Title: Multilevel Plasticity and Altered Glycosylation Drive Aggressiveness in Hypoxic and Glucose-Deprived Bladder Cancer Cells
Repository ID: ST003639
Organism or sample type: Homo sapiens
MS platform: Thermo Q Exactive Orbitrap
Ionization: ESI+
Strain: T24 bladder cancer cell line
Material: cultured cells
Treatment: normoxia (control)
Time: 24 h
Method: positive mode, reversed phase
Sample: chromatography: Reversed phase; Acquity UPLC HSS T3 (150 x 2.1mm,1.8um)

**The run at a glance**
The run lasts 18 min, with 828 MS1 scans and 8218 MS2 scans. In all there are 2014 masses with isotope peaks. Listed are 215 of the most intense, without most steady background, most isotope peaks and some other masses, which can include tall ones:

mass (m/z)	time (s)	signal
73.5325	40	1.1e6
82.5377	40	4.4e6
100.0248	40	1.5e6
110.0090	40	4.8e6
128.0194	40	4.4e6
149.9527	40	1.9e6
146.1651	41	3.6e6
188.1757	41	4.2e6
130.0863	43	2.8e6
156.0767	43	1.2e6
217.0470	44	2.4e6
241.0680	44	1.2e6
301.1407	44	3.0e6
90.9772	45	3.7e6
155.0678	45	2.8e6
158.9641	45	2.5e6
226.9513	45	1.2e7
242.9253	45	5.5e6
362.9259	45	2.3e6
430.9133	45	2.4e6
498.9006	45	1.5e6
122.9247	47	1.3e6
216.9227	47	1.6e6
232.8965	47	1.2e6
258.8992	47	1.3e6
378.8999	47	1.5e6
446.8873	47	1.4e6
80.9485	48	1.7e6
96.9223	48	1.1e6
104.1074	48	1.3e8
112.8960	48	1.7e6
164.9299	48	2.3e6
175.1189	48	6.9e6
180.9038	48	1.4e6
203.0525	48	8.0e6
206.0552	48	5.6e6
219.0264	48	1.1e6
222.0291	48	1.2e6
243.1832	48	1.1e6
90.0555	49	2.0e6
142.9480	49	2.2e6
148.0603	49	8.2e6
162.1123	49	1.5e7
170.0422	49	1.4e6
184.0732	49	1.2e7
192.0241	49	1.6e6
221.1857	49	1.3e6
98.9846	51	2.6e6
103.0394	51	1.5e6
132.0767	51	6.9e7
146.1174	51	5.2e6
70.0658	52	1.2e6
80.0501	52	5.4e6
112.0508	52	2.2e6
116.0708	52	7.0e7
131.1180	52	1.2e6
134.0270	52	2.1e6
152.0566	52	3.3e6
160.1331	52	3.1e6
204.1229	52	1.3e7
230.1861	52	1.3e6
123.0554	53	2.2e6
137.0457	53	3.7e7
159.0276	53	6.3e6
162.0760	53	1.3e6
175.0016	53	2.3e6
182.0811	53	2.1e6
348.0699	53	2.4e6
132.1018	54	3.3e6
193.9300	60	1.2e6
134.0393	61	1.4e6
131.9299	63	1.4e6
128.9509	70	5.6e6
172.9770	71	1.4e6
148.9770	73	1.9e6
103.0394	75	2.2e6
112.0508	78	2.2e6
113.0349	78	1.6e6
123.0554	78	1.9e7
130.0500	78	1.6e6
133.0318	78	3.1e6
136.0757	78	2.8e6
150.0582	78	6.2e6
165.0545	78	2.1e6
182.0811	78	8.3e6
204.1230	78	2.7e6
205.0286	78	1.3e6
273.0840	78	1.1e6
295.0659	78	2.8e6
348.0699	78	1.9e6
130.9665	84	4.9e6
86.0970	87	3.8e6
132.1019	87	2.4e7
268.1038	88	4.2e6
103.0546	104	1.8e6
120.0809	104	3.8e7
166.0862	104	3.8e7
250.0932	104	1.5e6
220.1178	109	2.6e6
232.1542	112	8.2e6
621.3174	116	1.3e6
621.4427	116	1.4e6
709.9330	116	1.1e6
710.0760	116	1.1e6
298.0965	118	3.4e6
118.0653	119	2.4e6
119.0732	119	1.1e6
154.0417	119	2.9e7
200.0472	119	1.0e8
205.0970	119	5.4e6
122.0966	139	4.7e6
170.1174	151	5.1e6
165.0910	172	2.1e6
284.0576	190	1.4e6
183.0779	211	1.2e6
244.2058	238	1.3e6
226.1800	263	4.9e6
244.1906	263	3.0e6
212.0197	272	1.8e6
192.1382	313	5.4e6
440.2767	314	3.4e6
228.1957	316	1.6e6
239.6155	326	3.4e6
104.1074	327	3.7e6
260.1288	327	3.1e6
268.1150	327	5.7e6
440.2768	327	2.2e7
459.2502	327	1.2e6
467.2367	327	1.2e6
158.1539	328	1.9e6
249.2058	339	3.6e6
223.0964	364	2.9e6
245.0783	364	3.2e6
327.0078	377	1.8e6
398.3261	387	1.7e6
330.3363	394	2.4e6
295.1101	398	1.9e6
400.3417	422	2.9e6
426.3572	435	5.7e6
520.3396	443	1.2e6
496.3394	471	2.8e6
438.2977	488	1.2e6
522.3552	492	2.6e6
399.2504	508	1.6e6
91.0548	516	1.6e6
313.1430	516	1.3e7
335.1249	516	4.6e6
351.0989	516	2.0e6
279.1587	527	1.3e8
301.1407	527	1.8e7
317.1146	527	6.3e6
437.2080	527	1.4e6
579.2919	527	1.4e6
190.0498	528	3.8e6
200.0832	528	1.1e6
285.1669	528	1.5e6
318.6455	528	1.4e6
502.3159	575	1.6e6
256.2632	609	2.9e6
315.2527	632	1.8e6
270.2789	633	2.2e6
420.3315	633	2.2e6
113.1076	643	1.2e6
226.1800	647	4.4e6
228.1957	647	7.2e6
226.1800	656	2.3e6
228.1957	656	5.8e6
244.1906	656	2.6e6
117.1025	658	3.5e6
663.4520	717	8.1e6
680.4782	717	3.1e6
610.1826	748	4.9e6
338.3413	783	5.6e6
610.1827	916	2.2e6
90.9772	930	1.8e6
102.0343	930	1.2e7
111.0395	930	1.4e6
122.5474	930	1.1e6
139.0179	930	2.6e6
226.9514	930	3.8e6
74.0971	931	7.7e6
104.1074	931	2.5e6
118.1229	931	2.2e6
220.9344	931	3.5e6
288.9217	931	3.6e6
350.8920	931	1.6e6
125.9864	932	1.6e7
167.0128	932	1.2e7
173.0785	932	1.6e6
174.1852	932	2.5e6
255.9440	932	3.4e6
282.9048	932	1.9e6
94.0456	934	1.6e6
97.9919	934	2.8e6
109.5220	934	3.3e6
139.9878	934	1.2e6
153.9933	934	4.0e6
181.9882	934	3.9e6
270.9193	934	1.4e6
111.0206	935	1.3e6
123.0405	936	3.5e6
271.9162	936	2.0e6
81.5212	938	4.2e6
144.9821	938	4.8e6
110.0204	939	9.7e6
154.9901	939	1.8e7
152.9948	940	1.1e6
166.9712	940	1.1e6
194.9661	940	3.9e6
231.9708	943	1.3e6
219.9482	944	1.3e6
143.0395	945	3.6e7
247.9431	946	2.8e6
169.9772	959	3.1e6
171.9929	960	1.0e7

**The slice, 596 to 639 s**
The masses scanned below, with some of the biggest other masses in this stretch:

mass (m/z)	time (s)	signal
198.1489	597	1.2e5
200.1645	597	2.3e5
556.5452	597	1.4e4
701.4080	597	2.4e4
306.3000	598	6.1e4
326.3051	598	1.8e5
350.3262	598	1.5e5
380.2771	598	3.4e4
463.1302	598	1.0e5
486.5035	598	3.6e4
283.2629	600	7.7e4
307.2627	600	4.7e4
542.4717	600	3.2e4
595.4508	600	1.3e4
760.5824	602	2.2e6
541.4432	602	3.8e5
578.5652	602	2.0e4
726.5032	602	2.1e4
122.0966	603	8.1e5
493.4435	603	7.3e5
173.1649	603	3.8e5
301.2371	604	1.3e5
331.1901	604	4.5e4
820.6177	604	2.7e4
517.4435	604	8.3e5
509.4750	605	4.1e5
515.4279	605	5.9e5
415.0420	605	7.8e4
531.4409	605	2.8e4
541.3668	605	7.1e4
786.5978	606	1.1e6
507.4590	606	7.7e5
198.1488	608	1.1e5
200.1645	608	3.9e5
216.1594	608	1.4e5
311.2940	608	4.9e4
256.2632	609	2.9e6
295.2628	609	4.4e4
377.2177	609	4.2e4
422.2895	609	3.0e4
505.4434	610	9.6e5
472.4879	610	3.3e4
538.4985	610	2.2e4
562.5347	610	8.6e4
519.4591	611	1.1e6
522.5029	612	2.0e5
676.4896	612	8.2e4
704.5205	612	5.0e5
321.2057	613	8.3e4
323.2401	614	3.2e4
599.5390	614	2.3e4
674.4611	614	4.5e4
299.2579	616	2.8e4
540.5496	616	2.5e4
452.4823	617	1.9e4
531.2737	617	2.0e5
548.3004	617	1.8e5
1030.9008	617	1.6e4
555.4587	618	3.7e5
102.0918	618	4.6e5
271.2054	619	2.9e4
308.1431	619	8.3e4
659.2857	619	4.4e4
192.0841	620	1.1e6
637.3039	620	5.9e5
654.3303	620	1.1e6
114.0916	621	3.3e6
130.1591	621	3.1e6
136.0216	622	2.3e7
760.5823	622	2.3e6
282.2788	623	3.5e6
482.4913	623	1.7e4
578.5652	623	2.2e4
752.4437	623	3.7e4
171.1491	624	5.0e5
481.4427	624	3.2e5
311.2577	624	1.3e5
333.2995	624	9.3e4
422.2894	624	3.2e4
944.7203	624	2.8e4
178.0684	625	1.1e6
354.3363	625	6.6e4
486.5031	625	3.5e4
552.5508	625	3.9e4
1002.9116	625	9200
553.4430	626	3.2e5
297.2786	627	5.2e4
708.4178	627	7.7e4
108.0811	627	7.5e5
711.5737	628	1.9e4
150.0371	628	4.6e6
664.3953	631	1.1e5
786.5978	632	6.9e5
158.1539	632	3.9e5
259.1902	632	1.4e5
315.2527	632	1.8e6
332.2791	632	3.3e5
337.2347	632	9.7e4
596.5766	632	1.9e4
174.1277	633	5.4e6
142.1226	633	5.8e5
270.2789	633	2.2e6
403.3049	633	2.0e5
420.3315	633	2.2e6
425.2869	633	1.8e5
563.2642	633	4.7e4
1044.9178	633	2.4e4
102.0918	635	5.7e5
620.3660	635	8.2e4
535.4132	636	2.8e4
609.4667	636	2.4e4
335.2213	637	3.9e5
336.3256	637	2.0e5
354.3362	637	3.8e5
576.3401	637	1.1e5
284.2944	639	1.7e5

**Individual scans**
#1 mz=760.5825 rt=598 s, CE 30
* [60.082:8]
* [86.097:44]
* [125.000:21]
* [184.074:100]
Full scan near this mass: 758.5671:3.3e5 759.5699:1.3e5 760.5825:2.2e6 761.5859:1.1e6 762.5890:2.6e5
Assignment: Lipid: PC 34:1 (C42H82NO8P, [M+H]+). Sum composition; the individual chains are not resolved.
Peaks:
  m/z 60.082 C3H10N+
  m/z 86.097 C5H12N+
  m/z 125.000 C2H6O4P+
  m/z 184.074 C5H15NO4P+

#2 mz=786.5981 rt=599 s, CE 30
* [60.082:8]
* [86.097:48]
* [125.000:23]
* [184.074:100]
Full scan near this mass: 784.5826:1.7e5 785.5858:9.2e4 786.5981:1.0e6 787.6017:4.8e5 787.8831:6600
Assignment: Fragments are those of a phosphatidylcholine. Mass fits PC 36:2, C44H84NO8P, as [M+H]+.
Peaks:
  m/z 60.082 C3H10N+
  m/z 86.097 C5H12N+
  m/z 125.000 C2H6O4P+
  m/z 184.074 C5H15NO4P+

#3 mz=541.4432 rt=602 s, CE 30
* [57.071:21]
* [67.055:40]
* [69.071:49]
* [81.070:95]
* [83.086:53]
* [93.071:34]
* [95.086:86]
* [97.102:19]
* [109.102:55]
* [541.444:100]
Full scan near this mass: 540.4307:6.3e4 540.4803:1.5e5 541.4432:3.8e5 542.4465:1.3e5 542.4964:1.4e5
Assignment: Low-mass fragments fit 109.102 C8H13+, 97.102 C7H13+, 95.086 C7H11+, 93.071 C7H9+, 83.086 C6H11+, 81.070 C6H9+, 69.071 C5H9+, 67.055 C5H7+, 57.071 C4H9+.

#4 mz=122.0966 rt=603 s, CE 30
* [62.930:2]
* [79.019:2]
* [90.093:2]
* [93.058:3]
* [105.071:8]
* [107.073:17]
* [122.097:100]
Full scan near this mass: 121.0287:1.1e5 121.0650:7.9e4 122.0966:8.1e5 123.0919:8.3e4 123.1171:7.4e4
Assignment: C8H12N+; most likely C8H11N as [M+H]+. No structure assigned.
Candidates for C8H11N [M+H]+, with the chance of each:
  2,5-Xylidine, Cc1ccc(C)c(N)c1 0.29
  2,6-Xylidine, Cc1cccc(C)c1N 0.10
  3,4-Dimethylaniline, Cc1ccc(N)cc1C 0.10
  other 0.51
Peaks:
  m/z 93.058 C6H7N+•
  m/z 105.071 C8H9+ (loss of NH3)
  m/z 107.073 C7H9N+•
  m/z 122.097 C8H12N+ (precursor)

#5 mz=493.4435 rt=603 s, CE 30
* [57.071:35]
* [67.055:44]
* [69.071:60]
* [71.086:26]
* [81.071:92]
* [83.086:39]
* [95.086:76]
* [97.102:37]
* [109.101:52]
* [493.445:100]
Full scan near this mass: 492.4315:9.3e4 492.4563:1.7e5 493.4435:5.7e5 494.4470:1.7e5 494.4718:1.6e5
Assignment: Ranked ion formulas (unconfirmed): C32H61OS+, score 0.52. Assuming C32H61OS+: fragment formulas: 109.101 C8H13+, 97.102 C7H13+, 95.086 C7H11+, 83.086 C6H11+, 81.071 C6H9+, 71.086 C5H11+, 69.071 C5H9+, 67.055 C5H7+, 57.071 C4H9+.

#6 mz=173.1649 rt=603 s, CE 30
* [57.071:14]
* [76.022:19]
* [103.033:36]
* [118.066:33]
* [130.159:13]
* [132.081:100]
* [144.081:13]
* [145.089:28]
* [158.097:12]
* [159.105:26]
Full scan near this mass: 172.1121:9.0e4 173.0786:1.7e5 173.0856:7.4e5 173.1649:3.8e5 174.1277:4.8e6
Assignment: Tentative composition C9H21N2O+. The call may need more than this one scan. Much of the strong signal is not assigned to this ion. The spectrum may be mixed.

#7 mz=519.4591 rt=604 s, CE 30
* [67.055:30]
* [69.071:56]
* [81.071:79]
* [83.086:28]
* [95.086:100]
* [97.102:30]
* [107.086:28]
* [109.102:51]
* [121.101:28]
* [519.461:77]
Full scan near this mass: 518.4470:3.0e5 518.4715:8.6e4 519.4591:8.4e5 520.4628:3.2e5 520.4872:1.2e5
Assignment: Ranked ion formulas (unconfirmed): C34H63OS+, score 0.40. Low-mass fragments fit 121.101 C9H13+, 109.102 C8H13+, 107.086 C8H11+, 97.102 C7H13+, 95.086 C7H11+, 83.086 C6H11+, 81.071 C6H9+, 69.071 C5H9+, 67.055 C5H7+.

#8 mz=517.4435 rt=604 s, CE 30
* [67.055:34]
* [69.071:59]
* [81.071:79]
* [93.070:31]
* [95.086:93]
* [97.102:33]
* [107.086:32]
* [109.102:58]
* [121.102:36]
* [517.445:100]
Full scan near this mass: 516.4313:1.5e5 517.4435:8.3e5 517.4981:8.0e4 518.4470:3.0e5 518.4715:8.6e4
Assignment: Ranked ion formulas (unconfirmed): C34H61OS+, score 0.52. Top candidate: [M+H]+ of C34H60OS. Assuming C34H61OS+: fragment formulas: 121.102 C9H13+, 109.102 C8H13+, 107.086 C8H11+, 97.102 C7H13+, 95.086 C7H11+, 93.070 C7H9+, 81.071 C6H9+, 69.071 C5H9+, 67.055 C5H7+.

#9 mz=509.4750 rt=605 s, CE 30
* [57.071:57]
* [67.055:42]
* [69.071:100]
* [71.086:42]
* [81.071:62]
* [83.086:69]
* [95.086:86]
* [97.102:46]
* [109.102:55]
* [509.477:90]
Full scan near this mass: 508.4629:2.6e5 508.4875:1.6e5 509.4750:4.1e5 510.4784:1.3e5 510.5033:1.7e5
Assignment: Low-mass fragments fit 109.102 C8H13+, 97.102 C7H13+, 95.086 C7H11+, 83.086 C6H11+, 81.071 C6H9+, 71.086 C5H11+, 69.071 C5H9+.

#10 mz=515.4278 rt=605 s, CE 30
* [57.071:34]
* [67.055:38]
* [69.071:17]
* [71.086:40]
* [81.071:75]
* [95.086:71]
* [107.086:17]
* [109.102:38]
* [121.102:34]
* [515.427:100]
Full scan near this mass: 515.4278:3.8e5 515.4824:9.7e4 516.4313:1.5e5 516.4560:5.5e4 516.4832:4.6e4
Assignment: Low-mass fragments fit 121.102 C9H13+, 109.102 C8H13+, 107.086 C8H11+, 95.086 C7H11+, 81.071 C6H9+, 71.086 C5H11+, 69.071 C5H9+, 67.055 C5H7+.

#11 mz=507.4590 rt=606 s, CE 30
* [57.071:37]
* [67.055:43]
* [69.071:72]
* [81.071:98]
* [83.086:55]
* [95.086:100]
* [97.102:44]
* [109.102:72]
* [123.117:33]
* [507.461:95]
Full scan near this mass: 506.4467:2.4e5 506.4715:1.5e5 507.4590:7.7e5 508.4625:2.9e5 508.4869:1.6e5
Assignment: Ranked ion formulas (unconfirmed): C33H63OS+, score 0.39. Low-mass fragments fit 123.117 C9H15+, 109.102 C8H13+, 97.102 C7H13+, 95.086 C7H11+, 83.086 C6H11+, 81.071 C6H9+, 69.071 C5H9+, 67.055 C5H7+, 57.071 C4H9+.

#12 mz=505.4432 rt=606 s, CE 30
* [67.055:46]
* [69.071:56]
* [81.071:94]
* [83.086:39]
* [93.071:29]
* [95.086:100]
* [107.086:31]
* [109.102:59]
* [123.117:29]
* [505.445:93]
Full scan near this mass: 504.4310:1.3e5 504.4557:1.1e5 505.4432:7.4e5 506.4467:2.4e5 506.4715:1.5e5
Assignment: Ranked ion formulas (unconfirmed): C33H61OS+, score 0.41. Low-mass fragments fit 123.117 C9H15+, 109.102 C8H13+, 107.086 C8H11+, 95.086 C7H11+, 93.071 C7H9+, 83.086 C6H11+, 81.071 C6H9+, 69.071 C5H9+, 67.055 C5H7+.

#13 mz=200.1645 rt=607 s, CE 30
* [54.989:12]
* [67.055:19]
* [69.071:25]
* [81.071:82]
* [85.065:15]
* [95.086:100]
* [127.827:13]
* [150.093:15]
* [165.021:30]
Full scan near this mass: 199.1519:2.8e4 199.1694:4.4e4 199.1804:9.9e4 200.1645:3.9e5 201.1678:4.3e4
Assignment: Ion formula C11H22NO2+; adduct and structure open.
Peaks:
  m/z 67.055 C5H7+
  m/z 69.071 C5H9+
  m/z 81.071 C6H9+
  m/z 85.065 C5H9O+
  m/z 95.086 C7H11+

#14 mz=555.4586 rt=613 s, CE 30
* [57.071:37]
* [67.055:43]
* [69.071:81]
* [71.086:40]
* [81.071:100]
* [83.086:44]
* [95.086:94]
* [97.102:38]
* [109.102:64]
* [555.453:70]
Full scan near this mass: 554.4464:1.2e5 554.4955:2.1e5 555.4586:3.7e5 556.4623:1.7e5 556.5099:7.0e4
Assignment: Low-mass fragments fit 109.102 C8H13+, 97.102 C7H13+, 95.086 C7H11+, 83.086 C6H11+, 81.071 C6H9+, 71.086 C5H11+, 69.071 C5H9+, 67.055 C5H7+, 57.071 C4H9+.

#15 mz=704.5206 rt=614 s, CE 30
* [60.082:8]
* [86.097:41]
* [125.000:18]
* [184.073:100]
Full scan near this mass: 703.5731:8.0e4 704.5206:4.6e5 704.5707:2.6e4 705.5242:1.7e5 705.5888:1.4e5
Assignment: [M+H]+ of PC 30:1, C38H74NO8P (rule-based lipid annotation).
Peaks:
  m/z 60.082 C3H10N+
  m/z 86.097 C5H12N+
  m/z 125.000 C2H6O4P+
  m/z 184.073 C5H15NO4P+

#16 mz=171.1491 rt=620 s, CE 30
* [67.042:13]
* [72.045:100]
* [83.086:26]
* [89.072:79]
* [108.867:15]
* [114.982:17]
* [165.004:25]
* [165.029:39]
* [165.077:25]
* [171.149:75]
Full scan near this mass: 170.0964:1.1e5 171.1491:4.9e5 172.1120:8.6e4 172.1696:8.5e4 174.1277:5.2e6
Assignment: C9H19N2O+; most likely C9H18N2O as [M+H]+. No structure assigned.
Candidates for C9H18N2O [M+H]+, with the chance of each:
  3-Cyclohexyl-1,1-dimethylurea, CN(C)C(=O)NC1CCCCC1 0.11
  other 0.89
Peaks:
  m/z 72.045 C3H6NO+ (loss of C6H13N)
  m/z 83.086 C6H11+ (loss of C3H8N2O)
  m/z 89.072 C3H9N2O+ (loss of C6H10)
  m/z 171.149 C9H19N2O+ (precursor)

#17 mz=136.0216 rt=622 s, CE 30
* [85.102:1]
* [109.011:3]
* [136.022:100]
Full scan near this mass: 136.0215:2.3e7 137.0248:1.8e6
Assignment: Tentative composition C7H6NS+. Possibly formed in the source.
Peaks:
  m/z 109.011 C6H5S+ (loss of HCN)
  m/z 136.022 C7H6NS+ (precursor)

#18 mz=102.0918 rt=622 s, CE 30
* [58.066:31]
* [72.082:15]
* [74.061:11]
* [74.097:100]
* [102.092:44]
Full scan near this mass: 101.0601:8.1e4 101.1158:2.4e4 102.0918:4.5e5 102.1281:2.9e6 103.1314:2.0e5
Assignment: Ion formula C5H12NO+; adduct and structure open.
Peaks:
  m/z 58.066 C3H8N+ (loss of C2H4O)
  m/z 72.082 C4H10N+ (loss of CH2O)
  m/z 74.061 C3H8NO+ (loss of C2H4)
  m/z 74.097 C4H12N+ (loss of CO)
  m/z 102.092 C5H12NO+ (precursor)

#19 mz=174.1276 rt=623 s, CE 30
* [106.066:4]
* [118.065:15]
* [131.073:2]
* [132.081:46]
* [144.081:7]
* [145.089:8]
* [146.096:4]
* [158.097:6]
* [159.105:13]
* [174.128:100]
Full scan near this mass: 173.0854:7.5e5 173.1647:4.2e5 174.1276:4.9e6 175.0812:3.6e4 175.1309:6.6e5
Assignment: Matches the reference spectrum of 2,2,4-Trimethyl-1,2-dihydroquinoline. Formula C12H15N, ion [M+H]+, structure C1=C(C)c2ccccc2NC1(C)C. (Quinolines and derivatives).
Peaks:
  m/z 118.065 C8H8N+ (loss of C4H8)
  m/z 132.081 C9H10N+ (loss of C3H6)
  m/z 144.081 C10H10N+ (loss of C2H6)
  m/z 145.089 C10H11N+•
  m/z 158.097 C11H12N+ (loss of CH4)
  m/z 159.105 C11H13N+•
  m/z 174.128 C12H16N+ (precursor)

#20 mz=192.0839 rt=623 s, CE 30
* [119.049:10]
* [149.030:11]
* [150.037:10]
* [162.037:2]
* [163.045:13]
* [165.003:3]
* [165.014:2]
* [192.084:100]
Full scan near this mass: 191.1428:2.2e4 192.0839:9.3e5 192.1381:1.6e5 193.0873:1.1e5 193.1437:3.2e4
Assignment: Ion formula C11H14NS+; adduct and structure open.
Peaks:
  m/z 149.030 C8H7NS+•
  m/z 150.037 C8H8NS+ (loss of C3H6)
  m/z 163.045 C9H9NS+•
  m/z 192.084 C11H14NS+ (precursor)

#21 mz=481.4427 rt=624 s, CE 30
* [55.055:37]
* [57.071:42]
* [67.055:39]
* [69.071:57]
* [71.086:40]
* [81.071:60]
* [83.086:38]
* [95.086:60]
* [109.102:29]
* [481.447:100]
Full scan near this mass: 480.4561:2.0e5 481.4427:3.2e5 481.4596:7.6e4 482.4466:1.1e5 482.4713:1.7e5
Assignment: Ranked ion formulas (unconfirmed): C31H61OS+, score 0.24. Low-mass fragments fit 109.102 C8H13+, 95.086 C7H11+, 83.086 C6H11+, 81.071 C6H9+, 71.086 C5H11+, 69.071 C5H9+, 67.055 C5H7+, 57.071 C4H9+, 55.055 C4H7+.

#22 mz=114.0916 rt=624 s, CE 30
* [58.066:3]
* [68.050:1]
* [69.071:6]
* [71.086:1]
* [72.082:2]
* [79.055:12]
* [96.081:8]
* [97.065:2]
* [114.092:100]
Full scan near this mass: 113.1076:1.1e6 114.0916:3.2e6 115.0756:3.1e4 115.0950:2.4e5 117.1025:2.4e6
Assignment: [M+H]+, C6H11NO, C1CCCCC(=O)N1, Caprolactam [level 2] The spectrum does not separate it from Cyclohexanone oxime (ON=C1CCCCC1). Class: Lactams.
Peaks:
  m/z 68.050 C4H6N+ (loss of C2H6O)
  m/z 69.071 C5H9+ (loss of CH3NO)
  m/z 71.086 C5H11+ (loss of HNCO)
  m/z 72.082 C4H10N+ (loss of C2H2O)
  m/z 79.055 C6H7+ (loss of H2O + NH3)
  m/z 96.081 C6H10N+ (loss of H2O)
  m/z 97.065 C6H9O+ (loss of NH3)
  m/z 114.092 C6H12NO+ (precursor)

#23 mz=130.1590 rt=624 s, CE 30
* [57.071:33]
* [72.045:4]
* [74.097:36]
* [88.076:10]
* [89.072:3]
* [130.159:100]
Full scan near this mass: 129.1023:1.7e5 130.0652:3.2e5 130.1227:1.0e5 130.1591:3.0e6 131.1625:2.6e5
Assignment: Ion formula C8H20N+; adduct and structure open. Class: Organonitrogen compounds.
Peaks:
  m/z 57.071 C4H9+ (loss of C4H11N)
  m/z 74.097 C4H12N+ (loss of C4H8)
  m/z 130.159 C8H20N+ (precursor)

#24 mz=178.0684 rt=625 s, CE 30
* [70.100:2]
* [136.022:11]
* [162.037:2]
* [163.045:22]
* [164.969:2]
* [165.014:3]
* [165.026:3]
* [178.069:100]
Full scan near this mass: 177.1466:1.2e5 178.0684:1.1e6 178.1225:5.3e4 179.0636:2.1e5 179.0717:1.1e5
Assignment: C10H12NS+; most likely C10H11NS as [M+H]+. No structure assigned.
Candidates for C10H11NS [M+H]+, with the chance of each:
  2-propan-2-yl-1,3-benzothiazole, CC(C)c1nc2ccccc2s1 0.07
  2-propan-2-ylthieno[2,3-b]pyridine, CC(C)c1cc2cccnc2s1 0.04
  other 0.89
Peaks:
  m/z 136.022 C7H6NS+ (loss of C3H6)
  m/z 162.037 C9H8NS+ (loss of CH4)
  m/z 163.045 C9H9NS+•
  m/z 178.069 C10H12NS+ (precursor)

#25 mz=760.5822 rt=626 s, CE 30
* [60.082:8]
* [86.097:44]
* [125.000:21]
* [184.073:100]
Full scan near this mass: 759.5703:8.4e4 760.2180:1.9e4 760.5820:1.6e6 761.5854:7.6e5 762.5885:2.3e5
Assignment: PC 34:1, C42H82NO8P, [M+H]+; phosphatidylcholine by its class-specific fragments.
Peaks:
  m/z 60.082 C3H10N+
  m/z 86.097 C5H12N+
  m/z 125.000 C2H6O4P+
  m/z 184.073 C5H15NO4P+

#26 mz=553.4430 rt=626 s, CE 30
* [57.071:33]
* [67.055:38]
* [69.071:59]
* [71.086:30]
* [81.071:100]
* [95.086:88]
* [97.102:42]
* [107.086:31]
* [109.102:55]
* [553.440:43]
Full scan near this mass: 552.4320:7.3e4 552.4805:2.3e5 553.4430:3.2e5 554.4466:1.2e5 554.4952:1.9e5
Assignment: Low-mass fragments fit 109.102 C8H13+, 107.086 C8H11+, 97.102 C7H13+, 95.086 C7H11+, 81.071 C6H9+, 71.086 C5H11+, 69.071 C5H9+, 67.055 C5H7+, 57.071 C4H9+.

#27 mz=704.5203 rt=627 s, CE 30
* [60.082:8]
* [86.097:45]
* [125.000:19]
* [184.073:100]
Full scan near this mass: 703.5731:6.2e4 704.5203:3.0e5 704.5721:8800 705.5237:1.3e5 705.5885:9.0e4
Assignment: PC 30:1, C38H74NO8P, [M+H]+; phosphatidylcholine by its class-specific fragments.
Peaks:
  m/z 60.082 C3H10N+
  m/z 86.097 C5H12N+
  m/z 125.000 C2H6O4P+
  m/z 184.073 C5H15NO4P+

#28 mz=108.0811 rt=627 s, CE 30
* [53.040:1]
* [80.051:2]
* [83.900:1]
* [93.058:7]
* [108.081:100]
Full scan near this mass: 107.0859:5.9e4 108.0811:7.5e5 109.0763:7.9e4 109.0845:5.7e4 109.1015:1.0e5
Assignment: C7H10N+; most likely C7H9N as [M+H]+. No structure assigned.
Candidates for C7H9N [M+H]+, with the chance of each:
  3-ethylpyridine, CCc1cccnc1 0.08
  4-Methylaniline, Cc1ccc(N)cc1 0.08
  2-ethylpyridine, CCc1ccccn1 0.05
  4-ethylpyridine, CCc1ccncc1 0.03
  other 0.76
Peaks:
  m/z 80.051 C5H6N+ (loss of C2H4)
  m/z 93.058 C6H7N+•
  m/z 108.081 C7H10N+ (precursor)

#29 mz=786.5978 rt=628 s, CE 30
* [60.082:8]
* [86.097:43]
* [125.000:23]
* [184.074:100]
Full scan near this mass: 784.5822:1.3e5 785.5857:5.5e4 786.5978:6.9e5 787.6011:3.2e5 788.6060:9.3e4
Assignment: Lipid: PC 36:2 (C44H84NO8P, [M+H]+).
Peaks:
  m/z 60.082 C3H10N+
  m/z 86.097 C5H12N+
  m/z 125.000 C2H6O4P+
  m/z 184.074 C5H15NO4P+

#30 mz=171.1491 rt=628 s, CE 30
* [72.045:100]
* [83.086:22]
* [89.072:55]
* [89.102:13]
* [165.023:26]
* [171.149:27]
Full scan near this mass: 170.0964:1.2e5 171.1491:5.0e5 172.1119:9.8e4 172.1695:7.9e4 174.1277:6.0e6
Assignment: C9H19N2O+; most likely C9H18N2O as [M+H]+. No structure assigned.
Candidates for C9H18N2O [M+H]+, with the chance of each:
  3-Cyclohexyl-1,1-dimethylurea, CN(C)C(=O)NC1CCCCC1 0.49
  other 0.51
Peaks:
  m/z 72.045 C3H6NO+ (loss of C6H13N)
  m/z 83.086 C6H11+ (loss of C3H8N2O)
  m/z 89.072 C3H9N2O+ (loss of C6H10)
  m/z 171.149 C9H19N2O+ (precursor)

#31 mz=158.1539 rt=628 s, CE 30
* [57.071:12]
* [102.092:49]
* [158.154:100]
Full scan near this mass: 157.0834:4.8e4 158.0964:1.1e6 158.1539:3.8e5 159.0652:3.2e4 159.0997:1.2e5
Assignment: C9H20NO+; most likely C9H19NO as [M+H]+. No structure assigned.
Peaks:
  m/z 57.071 C4H9+
  m/z 102.092 C5H12NO+ (loss of C4H8)
  m/z 158.154 C9H20NO+ (precursor)

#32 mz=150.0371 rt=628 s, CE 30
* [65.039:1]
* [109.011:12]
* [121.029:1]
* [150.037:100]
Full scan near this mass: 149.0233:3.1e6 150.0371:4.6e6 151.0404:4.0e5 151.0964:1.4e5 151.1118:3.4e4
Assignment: Ion formula C8H8NS+; adduct and structure open. Class: Benzothiazoles.
Peaks:
  m/z 65.039 C5H5+ (loss of C3H3NS)
  m/z 109.011 C6H5S+ (loss of C2H3N)
  m/z 150.037 C8H8NS+ (precursor)

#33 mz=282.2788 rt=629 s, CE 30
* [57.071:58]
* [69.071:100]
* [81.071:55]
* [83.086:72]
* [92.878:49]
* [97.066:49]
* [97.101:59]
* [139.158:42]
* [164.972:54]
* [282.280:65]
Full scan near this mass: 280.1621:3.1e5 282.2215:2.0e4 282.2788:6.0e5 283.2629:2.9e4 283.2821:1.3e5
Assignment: Ion formula C18H36NO+; adduct and structure open.
Peaks:
  m/z 57.071 C4H9+
  m/z 69.071 C5H9+
  m/z 81.071 C6H9+
  m/z 83.086 C6H11+
  m/z 97.066 C6H9O+
  m/z 97.101 C7H13+
  m/z 282.280 C18H36NO+ (precursor)

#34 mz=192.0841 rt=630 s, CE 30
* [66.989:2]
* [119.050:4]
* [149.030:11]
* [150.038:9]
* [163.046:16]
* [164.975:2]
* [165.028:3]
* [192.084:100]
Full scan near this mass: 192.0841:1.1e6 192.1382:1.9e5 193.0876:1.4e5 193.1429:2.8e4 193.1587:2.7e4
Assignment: Ion formula C11H14NS+; adduct and structure open.
Peaks:
  m/z 149.030 C8H7NS+•
  m/z 150.038 C8H8NS+ (loss of C3H6)
  m/z 163.046 C9H9NS+•
  m/z 192.084 C11H14NS+ (precursor)

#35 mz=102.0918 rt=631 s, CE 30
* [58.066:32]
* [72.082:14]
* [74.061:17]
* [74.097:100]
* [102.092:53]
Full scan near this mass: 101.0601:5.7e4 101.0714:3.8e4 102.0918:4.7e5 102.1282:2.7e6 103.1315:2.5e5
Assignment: Ion formula C5H12NO+; adduct and structure open.
Peaks:
  m/z 58.066 C3H8N+ (loss of C2H4O)
  m/z 72.082 C4H10N+ (loss of CH2O)
  m/z 74.061 C3H8NO+ (loss of C2H4)
  m/z 74.097 C4H12N+ (loss of CO)
  m/z 102.092 C5H12NO+ (precursor)

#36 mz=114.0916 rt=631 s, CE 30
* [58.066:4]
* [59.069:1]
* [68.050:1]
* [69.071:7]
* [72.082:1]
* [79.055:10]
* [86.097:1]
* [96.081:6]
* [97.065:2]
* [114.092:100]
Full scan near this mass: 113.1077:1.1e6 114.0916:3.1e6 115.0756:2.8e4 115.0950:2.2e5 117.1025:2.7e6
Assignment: C6H11NO, seen as [M+H]+. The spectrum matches Caprolactam, O=C1CCCCCN1 (MSI level 2). Alternative with the same formula: Cyclohexanone oxime (ON=C1CCCCC1). (Organoheterocyclic compounds > Lactams).
Peaks:
  m/z 68.050 C4H6N+ (loss of C2H6O)
  m/z 69.071 C5H9+ (loss of CH3NO)
  m/z 72.082 C4H10N+ (loss of C2H2O)
  m/z 79.055 C6H7+ (loss of H2O + NH3)
  m/z 86.097 C5H12N+ (loss of CO)
  m/z 96.081 C6H10N+ (loss of H2O)
  m/z 97.065 C6H9O+ (loss of NH3)
  m/z 114.092 C6H12NO+ (precursor)

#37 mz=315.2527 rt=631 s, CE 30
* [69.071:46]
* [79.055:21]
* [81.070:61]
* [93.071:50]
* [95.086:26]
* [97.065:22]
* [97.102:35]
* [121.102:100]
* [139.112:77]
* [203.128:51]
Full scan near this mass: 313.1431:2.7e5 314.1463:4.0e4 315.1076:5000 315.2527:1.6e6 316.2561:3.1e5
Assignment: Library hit: Dibutyl sebacate; C18H34O4; [M+H]+; CCCCOC(=O)CCCCCCCCC(=O)OCCCC. Class: Lipids and lipid-like molecules / Fatty Acyls.
Peaks:
  m/z 69.071 C5H9+
  m/z 79.055 C6H7+
  m/z 81.070 C6H9+
  m/z 93.071 C7H9+
  m/z 95.086 C7H11+
  m/z 97.065 C6H9O+
  m/z 97.102 C7H13+
  m/z 121.102 C9H13+
  m/z 139.112 C9H15O+
  m/z 203.128 C10H19O4+

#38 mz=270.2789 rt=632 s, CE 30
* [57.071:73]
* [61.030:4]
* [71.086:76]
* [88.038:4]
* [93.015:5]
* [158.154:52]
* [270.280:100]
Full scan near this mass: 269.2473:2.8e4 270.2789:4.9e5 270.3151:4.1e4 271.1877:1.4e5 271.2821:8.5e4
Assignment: C17H36NO+; most likely C17H35NO as [M+H]+. No structure assigned.
Candidates for C17H35NO [M+H]+, with the chance of each:
  N,N-bis(2-ethylhexyl)formamide, CCCCC(CC)CN(C=O)CC(CC)CCCC 0.28
  N,N-dioctylformamide, CCCCCCCCN(C=O)CCCCCCCC 0.06
  N-octylnonanamide, CCCCCCCCNC(=O)CCCCCCCC 0.04
  other 0.62
Peaks:
  m/z 57.071 C4H9+
  m/z 71.086 C5H11+
  m/z 158.154 C9H20NO+
  m/z 270.280 C17H36NO+ (precursor)

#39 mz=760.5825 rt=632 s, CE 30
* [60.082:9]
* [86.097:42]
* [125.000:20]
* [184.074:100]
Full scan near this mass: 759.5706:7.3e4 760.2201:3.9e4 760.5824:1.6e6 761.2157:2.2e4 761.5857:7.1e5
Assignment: PC 34:1, C42H82NO8P, [M+H]+; phosphatidylcholine by its class-specific fragments.
Peaks:
  m/z 60.082 C3H10N+
  m/z 86.097 C5H12N+
  m/z 125.000 C2H6O4P+
  m/z 184.074 C5H15NO4P+

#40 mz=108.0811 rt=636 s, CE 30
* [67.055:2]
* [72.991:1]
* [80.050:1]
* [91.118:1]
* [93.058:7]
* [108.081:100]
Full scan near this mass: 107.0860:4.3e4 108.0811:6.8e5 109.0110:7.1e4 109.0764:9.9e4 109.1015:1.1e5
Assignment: Ion formula C7H10N+; adduct and structure open.
Peaks:
  m/z 67.055 C5H7+ (loss of C2H3N)
  m/z 80.050 C5H6N+ (loss of C2H4)
  m/z 93.058 C6H7N+•
  m/z 108.081 C7H10N+ (precursor)

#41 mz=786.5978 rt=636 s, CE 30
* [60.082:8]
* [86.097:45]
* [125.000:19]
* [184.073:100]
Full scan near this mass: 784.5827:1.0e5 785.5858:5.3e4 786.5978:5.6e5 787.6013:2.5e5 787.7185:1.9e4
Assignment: Level 3: PC 36:2 | C44H84NO8P | [M+H]+.
Peaks:
  m/z 60.082 C3H10N+
  m/z 86.097 C5H12N+
  m/z 125.000 C2H6O4P+
  m/z 184.073 C5H15NO4P+

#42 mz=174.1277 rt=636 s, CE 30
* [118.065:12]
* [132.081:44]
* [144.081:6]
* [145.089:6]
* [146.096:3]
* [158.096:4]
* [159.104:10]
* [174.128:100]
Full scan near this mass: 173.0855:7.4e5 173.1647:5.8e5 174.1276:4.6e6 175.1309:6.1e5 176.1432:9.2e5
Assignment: Neutral formula C12H15N ([M+H]+); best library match 2,2,4-Trimethyl-1,2-dihydroquinoline, SMILES CC1=CC(C)(C)Nc2ccccc21. Belongs to Quinolines and derivatives.
Peaks:
  m/z 118.065 C8H8N+ (loss of C4H8)
  m/z 132.081 C9H10N+ (loss of C3H6)
  m/z 144.081 C10H10N+ (loss of C2H6)
  m/z 145.089 C10H11N+•
  m/z 158.096 C11H12N+ (loss of CH4)
  m/z 159.104 C11H13N+•
  m/z 174.128 C12H16N+ (precursor)

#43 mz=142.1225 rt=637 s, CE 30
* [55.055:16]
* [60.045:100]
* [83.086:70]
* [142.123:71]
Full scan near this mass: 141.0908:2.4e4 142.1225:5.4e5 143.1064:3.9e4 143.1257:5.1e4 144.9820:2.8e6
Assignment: C8H16NO+; most likely C8H15NO as [M+H]+. No structure assigned.
Candidates for C8H15NO [M+H]+, with the chance of each:
  N-Cyclohexylacetamide, CC(=O)NC1CCCCC1 0.47
  other 0.53
Peaks:
  m/z 55.055 C4H7+ (loss of C4H9NO)
  m/z 60.045 C2H6NO+ (loss of C6H10)
  m/z 83.086 C6H11+ (loss of C2H5NO)
  m/z 142.123 C8H16NO+ (precursor)

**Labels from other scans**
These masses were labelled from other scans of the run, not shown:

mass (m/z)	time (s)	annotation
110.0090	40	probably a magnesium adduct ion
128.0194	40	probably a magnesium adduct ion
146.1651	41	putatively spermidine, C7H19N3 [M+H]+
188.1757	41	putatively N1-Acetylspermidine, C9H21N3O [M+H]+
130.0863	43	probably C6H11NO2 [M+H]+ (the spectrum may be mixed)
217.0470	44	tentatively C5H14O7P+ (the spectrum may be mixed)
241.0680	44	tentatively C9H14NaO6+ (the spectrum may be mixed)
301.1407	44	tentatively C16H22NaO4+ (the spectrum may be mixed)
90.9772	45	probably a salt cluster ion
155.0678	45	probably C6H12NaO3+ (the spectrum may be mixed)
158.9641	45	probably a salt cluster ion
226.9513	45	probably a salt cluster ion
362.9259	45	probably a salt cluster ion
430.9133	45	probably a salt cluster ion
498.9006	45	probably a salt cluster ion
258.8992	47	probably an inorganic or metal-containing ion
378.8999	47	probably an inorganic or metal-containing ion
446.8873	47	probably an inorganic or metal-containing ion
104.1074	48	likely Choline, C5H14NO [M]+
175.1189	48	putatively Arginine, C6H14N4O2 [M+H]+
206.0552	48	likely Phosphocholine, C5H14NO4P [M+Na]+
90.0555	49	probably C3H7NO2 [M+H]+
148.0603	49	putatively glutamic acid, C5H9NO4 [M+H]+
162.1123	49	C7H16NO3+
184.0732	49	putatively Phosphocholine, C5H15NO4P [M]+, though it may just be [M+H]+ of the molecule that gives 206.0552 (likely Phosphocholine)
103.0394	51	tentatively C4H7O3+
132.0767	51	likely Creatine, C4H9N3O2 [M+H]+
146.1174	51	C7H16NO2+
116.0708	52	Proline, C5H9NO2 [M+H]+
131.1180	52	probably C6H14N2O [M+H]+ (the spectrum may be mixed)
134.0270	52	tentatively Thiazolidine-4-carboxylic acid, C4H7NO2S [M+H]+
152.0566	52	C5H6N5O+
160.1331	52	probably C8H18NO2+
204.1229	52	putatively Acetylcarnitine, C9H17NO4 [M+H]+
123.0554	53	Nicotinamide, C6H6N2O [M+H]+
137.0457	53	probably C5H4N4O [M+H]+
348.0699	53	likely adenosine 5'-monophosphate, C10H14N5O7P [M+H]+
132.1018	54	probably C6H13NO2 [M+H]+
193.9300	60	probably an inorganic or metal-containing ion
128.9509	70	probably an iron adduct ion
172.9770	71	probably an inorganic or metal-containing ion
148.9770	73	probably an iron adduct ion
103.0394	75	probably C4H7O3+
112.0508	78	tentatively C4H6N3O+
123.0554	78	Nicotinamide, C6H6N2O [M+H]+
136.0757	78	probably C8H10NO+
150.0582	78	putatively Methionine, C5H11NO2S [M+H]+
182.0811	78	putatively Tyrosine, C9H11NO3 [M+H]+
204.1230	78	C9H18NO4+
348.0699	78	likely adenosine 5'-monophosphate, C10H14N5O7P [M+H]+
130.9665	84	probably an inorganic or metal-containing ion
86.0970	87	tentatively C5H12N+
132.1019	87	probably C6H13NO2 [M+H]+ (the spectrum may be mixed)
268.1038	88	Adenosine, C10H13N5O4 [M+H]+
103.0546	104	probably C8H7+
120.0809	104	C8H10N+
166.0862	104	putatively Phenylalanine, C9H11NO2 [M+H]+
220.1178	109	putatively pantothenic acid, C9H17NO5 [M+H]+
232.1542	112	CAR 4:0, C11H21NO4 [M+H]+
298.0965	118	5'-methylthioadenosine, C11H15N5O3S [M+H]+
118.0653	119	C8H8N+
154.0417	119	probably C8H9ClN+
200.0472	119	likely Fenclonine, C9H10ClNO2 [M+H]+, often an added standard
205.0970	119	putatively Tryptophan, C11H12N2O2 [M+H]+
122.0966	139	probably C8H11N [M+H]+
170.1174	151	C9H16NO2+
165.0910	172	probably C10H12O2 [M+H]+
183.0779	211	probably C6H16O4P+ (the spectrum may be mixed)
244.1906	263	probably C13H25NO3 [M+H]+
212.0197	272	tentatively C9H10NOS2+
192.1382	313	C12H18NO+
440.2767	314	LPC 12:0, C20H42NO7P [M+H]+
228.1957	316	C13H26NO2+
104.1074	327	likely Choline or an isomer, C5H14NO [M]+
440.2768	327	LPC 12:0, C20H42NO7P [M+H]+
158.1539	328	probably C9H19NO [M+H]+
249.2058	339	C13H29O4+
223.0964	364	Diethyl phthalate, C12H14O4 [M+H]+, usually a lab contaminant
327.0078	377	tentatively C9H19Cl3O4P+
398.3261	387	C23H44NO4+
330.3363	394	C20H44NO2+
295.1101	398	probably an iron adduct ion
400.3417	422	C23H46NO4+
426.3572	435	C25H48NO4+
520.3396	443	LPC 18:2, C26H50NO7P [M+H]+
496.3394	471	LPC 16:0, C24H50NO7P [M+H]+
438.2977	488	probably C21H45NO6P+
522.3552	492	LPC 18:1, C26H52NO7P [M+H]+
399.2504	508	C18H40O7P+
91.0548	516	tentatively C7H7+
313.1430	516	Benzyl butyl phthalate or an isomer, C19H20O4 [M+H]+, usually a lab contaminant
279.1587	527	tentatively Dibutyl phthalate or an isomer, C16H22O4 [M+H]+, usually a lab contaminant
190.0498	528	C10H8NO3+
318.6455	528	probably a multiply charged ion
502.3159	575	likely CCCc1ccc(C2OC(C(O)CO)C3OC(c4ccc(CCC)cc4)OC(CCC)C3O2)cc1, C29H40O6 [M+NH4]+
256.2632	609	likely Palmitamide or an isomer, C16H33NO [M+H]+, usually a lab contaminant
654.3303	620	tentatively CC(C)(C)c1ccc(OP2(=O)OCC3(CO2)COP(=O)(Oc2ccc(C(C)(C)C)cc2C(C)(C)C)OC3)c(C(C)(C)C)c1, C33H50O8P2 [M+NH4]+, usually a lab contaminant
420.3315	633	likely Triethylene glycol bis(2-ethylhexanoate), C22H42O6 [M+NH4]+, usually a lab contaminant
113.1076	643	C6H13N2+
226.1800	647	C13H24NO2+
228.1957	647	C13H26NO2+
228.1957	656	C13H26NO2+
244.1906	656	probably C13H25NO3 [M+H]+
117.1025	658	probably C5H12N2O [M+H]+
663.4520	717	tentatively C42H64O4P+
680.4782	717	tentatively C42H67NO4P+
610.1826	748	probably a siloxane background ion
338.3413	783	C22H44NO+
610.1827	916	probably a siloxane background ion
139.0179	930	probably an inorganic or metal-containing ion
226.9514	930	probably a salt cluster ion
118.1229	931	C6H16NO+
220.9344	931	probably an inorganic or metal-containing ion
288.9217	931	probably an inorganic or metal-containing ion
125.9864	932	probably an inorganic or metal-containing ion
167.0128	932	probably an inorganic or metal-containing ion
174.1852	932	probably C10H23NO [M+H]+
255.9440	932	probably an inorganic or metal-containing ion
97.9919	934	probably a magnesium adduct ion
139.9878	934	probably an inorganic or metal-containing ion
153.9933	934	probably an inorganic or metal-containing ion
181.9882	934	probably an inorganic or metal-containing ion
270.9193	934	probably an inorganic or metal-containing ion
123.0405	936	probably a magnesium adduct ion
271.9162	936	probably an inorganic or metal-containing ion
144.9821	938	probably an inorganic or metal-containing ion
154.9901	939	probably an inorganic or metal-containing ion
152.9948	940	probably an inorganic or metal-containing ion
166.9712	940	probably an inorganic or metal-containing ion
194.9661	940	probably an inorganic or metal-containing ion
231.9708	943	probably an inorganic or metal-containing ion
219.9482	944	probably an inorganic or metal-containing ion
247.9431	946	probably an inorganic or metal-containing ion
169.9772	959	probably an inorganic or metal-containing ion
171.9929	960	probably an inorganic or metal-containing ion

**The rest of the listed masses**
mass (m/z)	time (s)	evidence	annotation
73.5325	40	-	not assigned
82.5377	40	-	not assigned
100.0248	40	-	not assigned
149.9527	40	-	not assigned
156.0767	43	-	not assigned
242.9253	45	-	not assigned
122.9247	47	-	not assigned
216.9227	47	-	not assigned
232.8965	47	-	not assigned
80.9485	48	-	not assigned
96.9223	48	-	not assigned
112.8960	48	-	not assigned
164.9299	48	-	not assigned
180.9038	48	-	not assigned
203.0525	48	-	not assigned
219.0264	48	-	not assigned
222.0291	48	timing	probably [M+K]+ of the molecule that gives 206.0552 (likely Phosphocholine)
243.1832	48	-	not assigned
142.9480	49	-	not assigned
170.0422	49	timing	probably [M+Na]+ of the molecule that gives 148.0603 (putatively glutamic acid)
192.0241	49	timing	probably [M+2Na-H]+ of the molecule that gives 148.0603 (putatively glutamic acid)
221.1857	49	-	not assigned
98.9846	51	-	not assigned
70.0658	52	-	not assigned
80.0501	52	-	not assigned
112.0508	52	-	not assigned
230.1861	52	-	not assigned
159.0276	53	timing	probably [M+Na]+ of the molecule that gives 137.0457 (C5H4N4O)
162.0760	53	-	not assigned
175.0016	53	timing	probably [M+K]+ of the molecule that gives 137.0457 (C5H4N4O)
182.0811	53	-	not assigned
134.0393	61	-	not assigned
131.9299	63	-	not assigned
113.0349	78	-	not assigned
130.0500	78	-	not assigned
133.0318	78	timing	probably [M+H-NH3]+ of the molecule that gives 150.0582 (putatively Methionine)
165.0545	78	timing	probably [M+H-NH3]+ of the molecule that gives 182.0811 (putatively Tyrosine)
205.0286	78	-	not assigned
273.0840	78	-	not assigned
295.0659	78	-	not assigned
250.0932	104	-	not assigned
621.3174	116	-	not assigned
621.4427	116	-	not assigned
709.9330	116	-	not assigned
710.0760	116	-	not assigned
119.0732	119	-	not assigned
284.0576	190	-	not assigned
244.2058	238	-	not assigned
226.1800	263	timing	probably [M+H-H2O]+ of the molecule that gives 244.1906 (C13H25NO3)
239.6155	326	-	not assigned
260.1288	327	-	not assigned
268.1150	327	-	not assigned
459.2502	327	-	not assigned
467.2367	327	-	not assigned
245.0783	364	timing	probably [M+Na]+ of the molecule that gives 223.0964 (Diethyl phthalate), usually a lab contaminant
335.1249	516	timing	probably [M+Na]+ of the molecule that gives 313.1430 (Benzyl butyl phthalate or an isomer), usually a lab contaminant
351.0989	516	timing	probably [M+K]+ of the molecule that gives 313.1430 (Benzyl butyl phthalate or an isomer), usually a lab contaminant
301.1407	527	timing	probably [M+Na]+ of the molecule that gives 279.1587 (tentatively Dibutyl phthalate or an isomer), usually a lab contaminant
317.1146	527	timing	probably [M+K]+ of the molecule that gives 279.1587 (tentatively Dibutyl phthalate or an isomer), usually a lab contaminant
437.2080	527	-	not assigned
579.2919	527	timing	probably [2M+Na]+ of the molecule that gives 279.1587 (tentatively Dibutyl phthalate or an isomer), usually a lab contaminant
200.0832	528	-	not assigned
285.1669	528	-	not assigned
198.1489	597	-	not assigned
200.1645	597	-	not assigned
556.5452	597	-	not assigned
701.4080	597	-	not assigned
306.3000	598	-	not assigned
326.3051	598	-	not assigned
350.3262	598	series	likely an ethoxylated polymer, one of a series with steps of C2H4O
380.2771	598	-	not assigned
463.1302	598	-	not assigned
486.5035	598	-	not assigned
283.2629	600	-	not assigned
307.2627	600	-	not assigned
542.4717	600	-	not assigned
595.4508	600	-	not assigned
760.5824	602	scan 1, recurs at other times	PC 34:1, C42H82NO8P [M+H]+ (perhaps background, or a peak's tail)
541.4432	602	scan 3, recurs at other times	not assigned (perhaps background, or a peak's tail)
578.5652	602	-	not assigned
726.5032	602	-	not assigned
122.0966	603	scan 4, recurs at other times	probably C8H11N [M+H]+ (perhaps background, or a peak's tail)
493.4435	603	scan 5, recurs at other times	not assigned (perhaps background, or a peak's tail)
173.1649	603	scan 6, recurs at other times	tentatively C9H21N2O+ (the spectrum may be mixed) (perhaps background, or a peak's tail)
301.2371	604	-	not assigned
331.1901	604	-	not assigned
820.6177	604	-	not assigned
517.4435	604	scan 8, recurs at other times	not assigned (perhaps background, or a peak's tail)
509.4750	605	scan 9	not assigned
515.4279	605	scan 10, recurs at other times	not assigned (perhaps background, or a peak's tail)
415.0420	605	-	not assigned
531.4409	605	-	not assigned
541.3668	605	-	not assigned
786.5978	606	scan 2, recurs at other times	PC 36:2, C44H84NO8P [M+H]+ (perhaps background, or a peak's tail)
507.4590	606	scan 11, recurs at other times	not assigned (perhaps background, or a peak's tail)
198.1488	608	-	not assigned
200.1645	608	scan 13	C11H22NO2+
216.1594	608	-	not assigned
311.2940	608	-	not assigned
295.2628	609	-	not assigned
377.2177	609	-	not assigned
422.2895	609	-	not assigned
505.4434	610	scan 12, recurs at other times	not assigned (perhaps background, or a peak's tail)
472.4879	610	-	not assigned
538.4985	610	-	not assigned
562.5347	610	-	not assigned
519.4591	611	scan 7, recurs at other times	not assigned (perhaps background, or a peak's tail)
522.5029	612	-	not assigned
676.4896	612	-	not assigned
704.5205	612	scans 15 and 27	PC 30:1, C38H74NO8P [M+H]+
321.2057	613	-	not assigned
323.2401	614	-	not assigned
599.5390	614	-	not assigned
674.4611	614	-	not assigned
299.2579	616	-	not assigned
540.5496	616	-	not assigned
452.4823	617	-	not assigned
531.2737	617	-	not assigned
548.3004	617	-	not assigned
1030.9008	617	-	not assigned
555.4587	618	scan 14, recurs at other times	not assigned (perhaps background, or a peak's tail)
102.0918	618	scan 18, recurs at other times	C5H12NO+ (perhaps background, or a peak's tail)
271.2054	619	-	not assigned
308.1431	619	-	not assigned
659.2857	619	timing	probably [M+Na]+ of the molecule that gives 654.3303 (C33H50O8P2), usually a lab contaminant
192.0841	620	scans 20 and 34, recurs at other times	C11H14NS+ (perhaps background, or a peak's tail)
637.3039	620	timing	probably [M+H]+ of the molecule that gives 654.3303 (C33H50O8P2), usually a lab contaminant
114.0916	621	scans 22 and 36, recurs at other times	putatively Caprolactam or an isomer, C6H11NO [M+H]+, usually a lab contaminant (perhaps background, or a peak's tail)
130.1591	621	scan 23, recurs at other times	C8H20N+ (perhaps background, or a peak's tail)
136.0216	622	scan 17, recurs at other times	tentatively C7H6NS+ (perhaps background, or a peak's tail)
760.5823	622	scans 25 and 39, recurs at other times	PC 34:1, C42H82NO8P [M+H]+ (perhaps background, or a peak's tail)
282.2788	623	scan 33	C18H36NO+
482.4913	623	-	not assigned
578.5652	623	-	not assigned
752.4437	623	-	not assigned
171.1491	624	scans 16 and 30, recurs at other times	probably C9H18N2O [M+H]+ (perhaps background, or a peak's tail)
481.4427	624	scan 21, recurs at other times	not assigned (perhaps background, or a peak's tail)
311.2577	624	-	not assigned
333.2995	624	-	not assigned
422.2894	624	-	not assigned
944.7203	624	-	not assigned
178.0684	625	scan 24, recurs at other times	probably C10H11NS [M+H]+ (perhaps background, or a peak's tail)
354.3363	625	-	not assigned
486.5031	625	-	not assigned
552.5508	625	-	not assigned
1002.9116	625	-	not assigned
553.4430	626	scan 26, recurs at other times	not assigned (perhaps background, or a peak's tail)
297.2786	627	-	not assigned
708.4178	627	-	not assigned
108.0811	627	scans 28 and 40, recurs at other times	probably C7H9N [M+H]+ (perhaps background, or a peak's tail)
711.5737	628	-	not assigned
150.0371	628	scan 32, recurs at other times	C8H8NS+ (perhaps background, or a peak's tail)
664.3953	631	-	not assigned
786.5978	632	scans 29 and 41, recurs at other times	PC 36:2, C44H84NO8P [M+H]+ (perhaps background, or a peak's tail)
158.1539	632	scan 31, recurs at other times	probably C9H19NO [M+H]+ (perhaps background, or a peak's tail)
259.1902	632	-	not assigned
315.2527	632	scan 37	putatively Dibutyl sebacate, C18H34O4 [M+H]+, usually a lab contaminant
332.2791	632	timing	probably [M+NH4]+ of the molecule that gives 315.2527 (putatively Dibutyl sebacate), usually a lab contaminant
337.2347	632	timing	probably [M+Na]+ of the molecule that gives 315.2527 (putatively Dibutyl sebacate), usually a lab contaminant
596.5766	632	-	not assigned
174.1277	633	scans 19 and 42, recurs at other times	putatively 2,2,4-Trimethyl-1,2-dihydroquinoline, C12H15N [M+H]+, usually a lab contaminant (perhaps background, or a peak's tail)
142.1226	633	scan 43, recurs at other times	probably C8H15NO [M+H]+ (perhaps background, or a peak's tail)
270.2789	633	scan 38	probably C17H35NO [M+H]+
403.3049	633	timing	probably [M+H]+ of the molecule that gives 420.3315 (likely Triethylene glycol bis(2-ethylhexanoate)), usually a lab contaminant
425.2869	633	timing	probably [M+Na]+ of the molecule that gives 420.3315 (likely Triethylene glycol bis(2-ethylhexanoate)), usually a lab contaminant
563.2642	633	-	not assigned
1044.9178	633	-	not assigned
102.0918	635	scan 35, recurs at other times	C5H12NO+ (perhaps background, or a peak's tail)
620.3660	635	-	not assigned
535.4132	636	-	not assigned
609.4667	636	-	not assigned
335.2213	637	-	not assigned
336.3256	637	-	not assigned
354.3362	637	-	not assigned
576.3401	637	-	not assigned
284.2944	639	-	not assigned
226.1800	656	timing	probably [M+H-H2O]+ of the molecule that gives 244.1906 (C13H25NO3)
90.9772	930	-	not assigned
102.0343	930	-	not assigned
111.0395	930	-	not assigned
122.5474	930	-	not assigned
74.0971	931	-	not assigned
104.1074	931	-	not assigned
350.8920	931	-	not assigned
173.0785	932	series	likely an ethoxylated polymer, one of a series with steps of C2H4O
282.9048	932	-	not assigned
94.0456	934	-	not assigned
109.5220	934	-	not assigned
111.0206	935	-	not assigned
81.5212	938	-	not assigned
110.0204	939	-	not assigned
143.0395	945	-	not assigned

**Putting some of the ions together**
- At 48 s, 2 masses probably come from one molecule, likely Phosphocholine (C5H14NO4P): 206.0552 [M+Na]+ and 222.0291 [M+K]+.
- At 49 s, 3 masses probably come from one molecule, putatively glutamic acid (C5H9NO4): 148.0603 [M+H]+, 170.0422 [M+Na]+ and 192.0241 [M+2Na-H]+.
- At 53 s, 3 masses probably come from one molecule, C5H4N4O: 137.0457 [M+H]+, 159.0276 [M+Na]+ and 175.0016 [M+K]+.
- At 78 s, 2 masses probably come from one molecule, putatively Tyrosine (C9H11NO3): 182.0811 [M+H]+ and 165.0545 [M+H-NH3]+.
- At 78 s, 2 masses probably come from one molecule, putatively Methionine (C5H11NO2S): 150.0582 [M+H]+ and 133.0318 [M+H-NH3]+.
- At 263 s, 2 masses probably come from one molecule, C13H25NO3: 244.1906 [M+H]+ and 226.1800 [M+H-H2O]+.
- At 364 s, 2 masses probably come from one molecule, Diethyl phthalate (C12H14O4), usually a lab contaminant: 223.0964 [M+H]+ and 245.0783 [M+Na]+.
- At 516 s, 3 masses probably come from one molecule, Benzyl butyl phthalate or an isomer (C19H20O4), usually a lab contaminant: 313.1430 [M+H]+, 335.1249 [M+Na]+ and 351.0989 [M+K]+.
- At 527 s, 4 masses probably come from one molecule, tentatively Dibutyl phthalate or an isomer (C16H22O4), usually a lab contaminant: 279.1587 [M+H]+, 301.1407 [M+Na]+, 317.1146 [M+K]+ and 579.2919 [2M+Na]+.
- At 620 s, 3 masses probably come from one molecule, tentatively CC(C)(C)c1ccc(OP2(=O)OCC3(CO2)COP(=O)(Oc2ccc(C(C)(C)C)cc2C(C)(C)C)OC3)c(C(C)(C)C)c1 (C33H50O8P2), usually a lab contaminant: 654.3303 [M+NH4]+, 637.3039 [M+H]+ and 659.2857 [M+Na]+.
- At 632 s, 3 masses probably come from one molecule, putatively Dibutyl sebacate (C18H34O4), usually a lab contaminant: 315.2527 [M+H]+, 337.2347 [M+Na]+ and 332.2791 [M+NH4]+.
- At 633 s, 3 masses probably come from one molecule, likely Triethylene glycol bis(2-ethylhexanoate) (C22H42O6), usually a lab contaminant: 420.3315 [M+NH4]+, 403.3049 [M+H]+ and 425.2869 [M+Na]+.
- At 656 s, 2 masses probably come from one molecule, C13H25NO3: 244.1906 [M+H]+ and 226.1800 [M+H-H2O]+.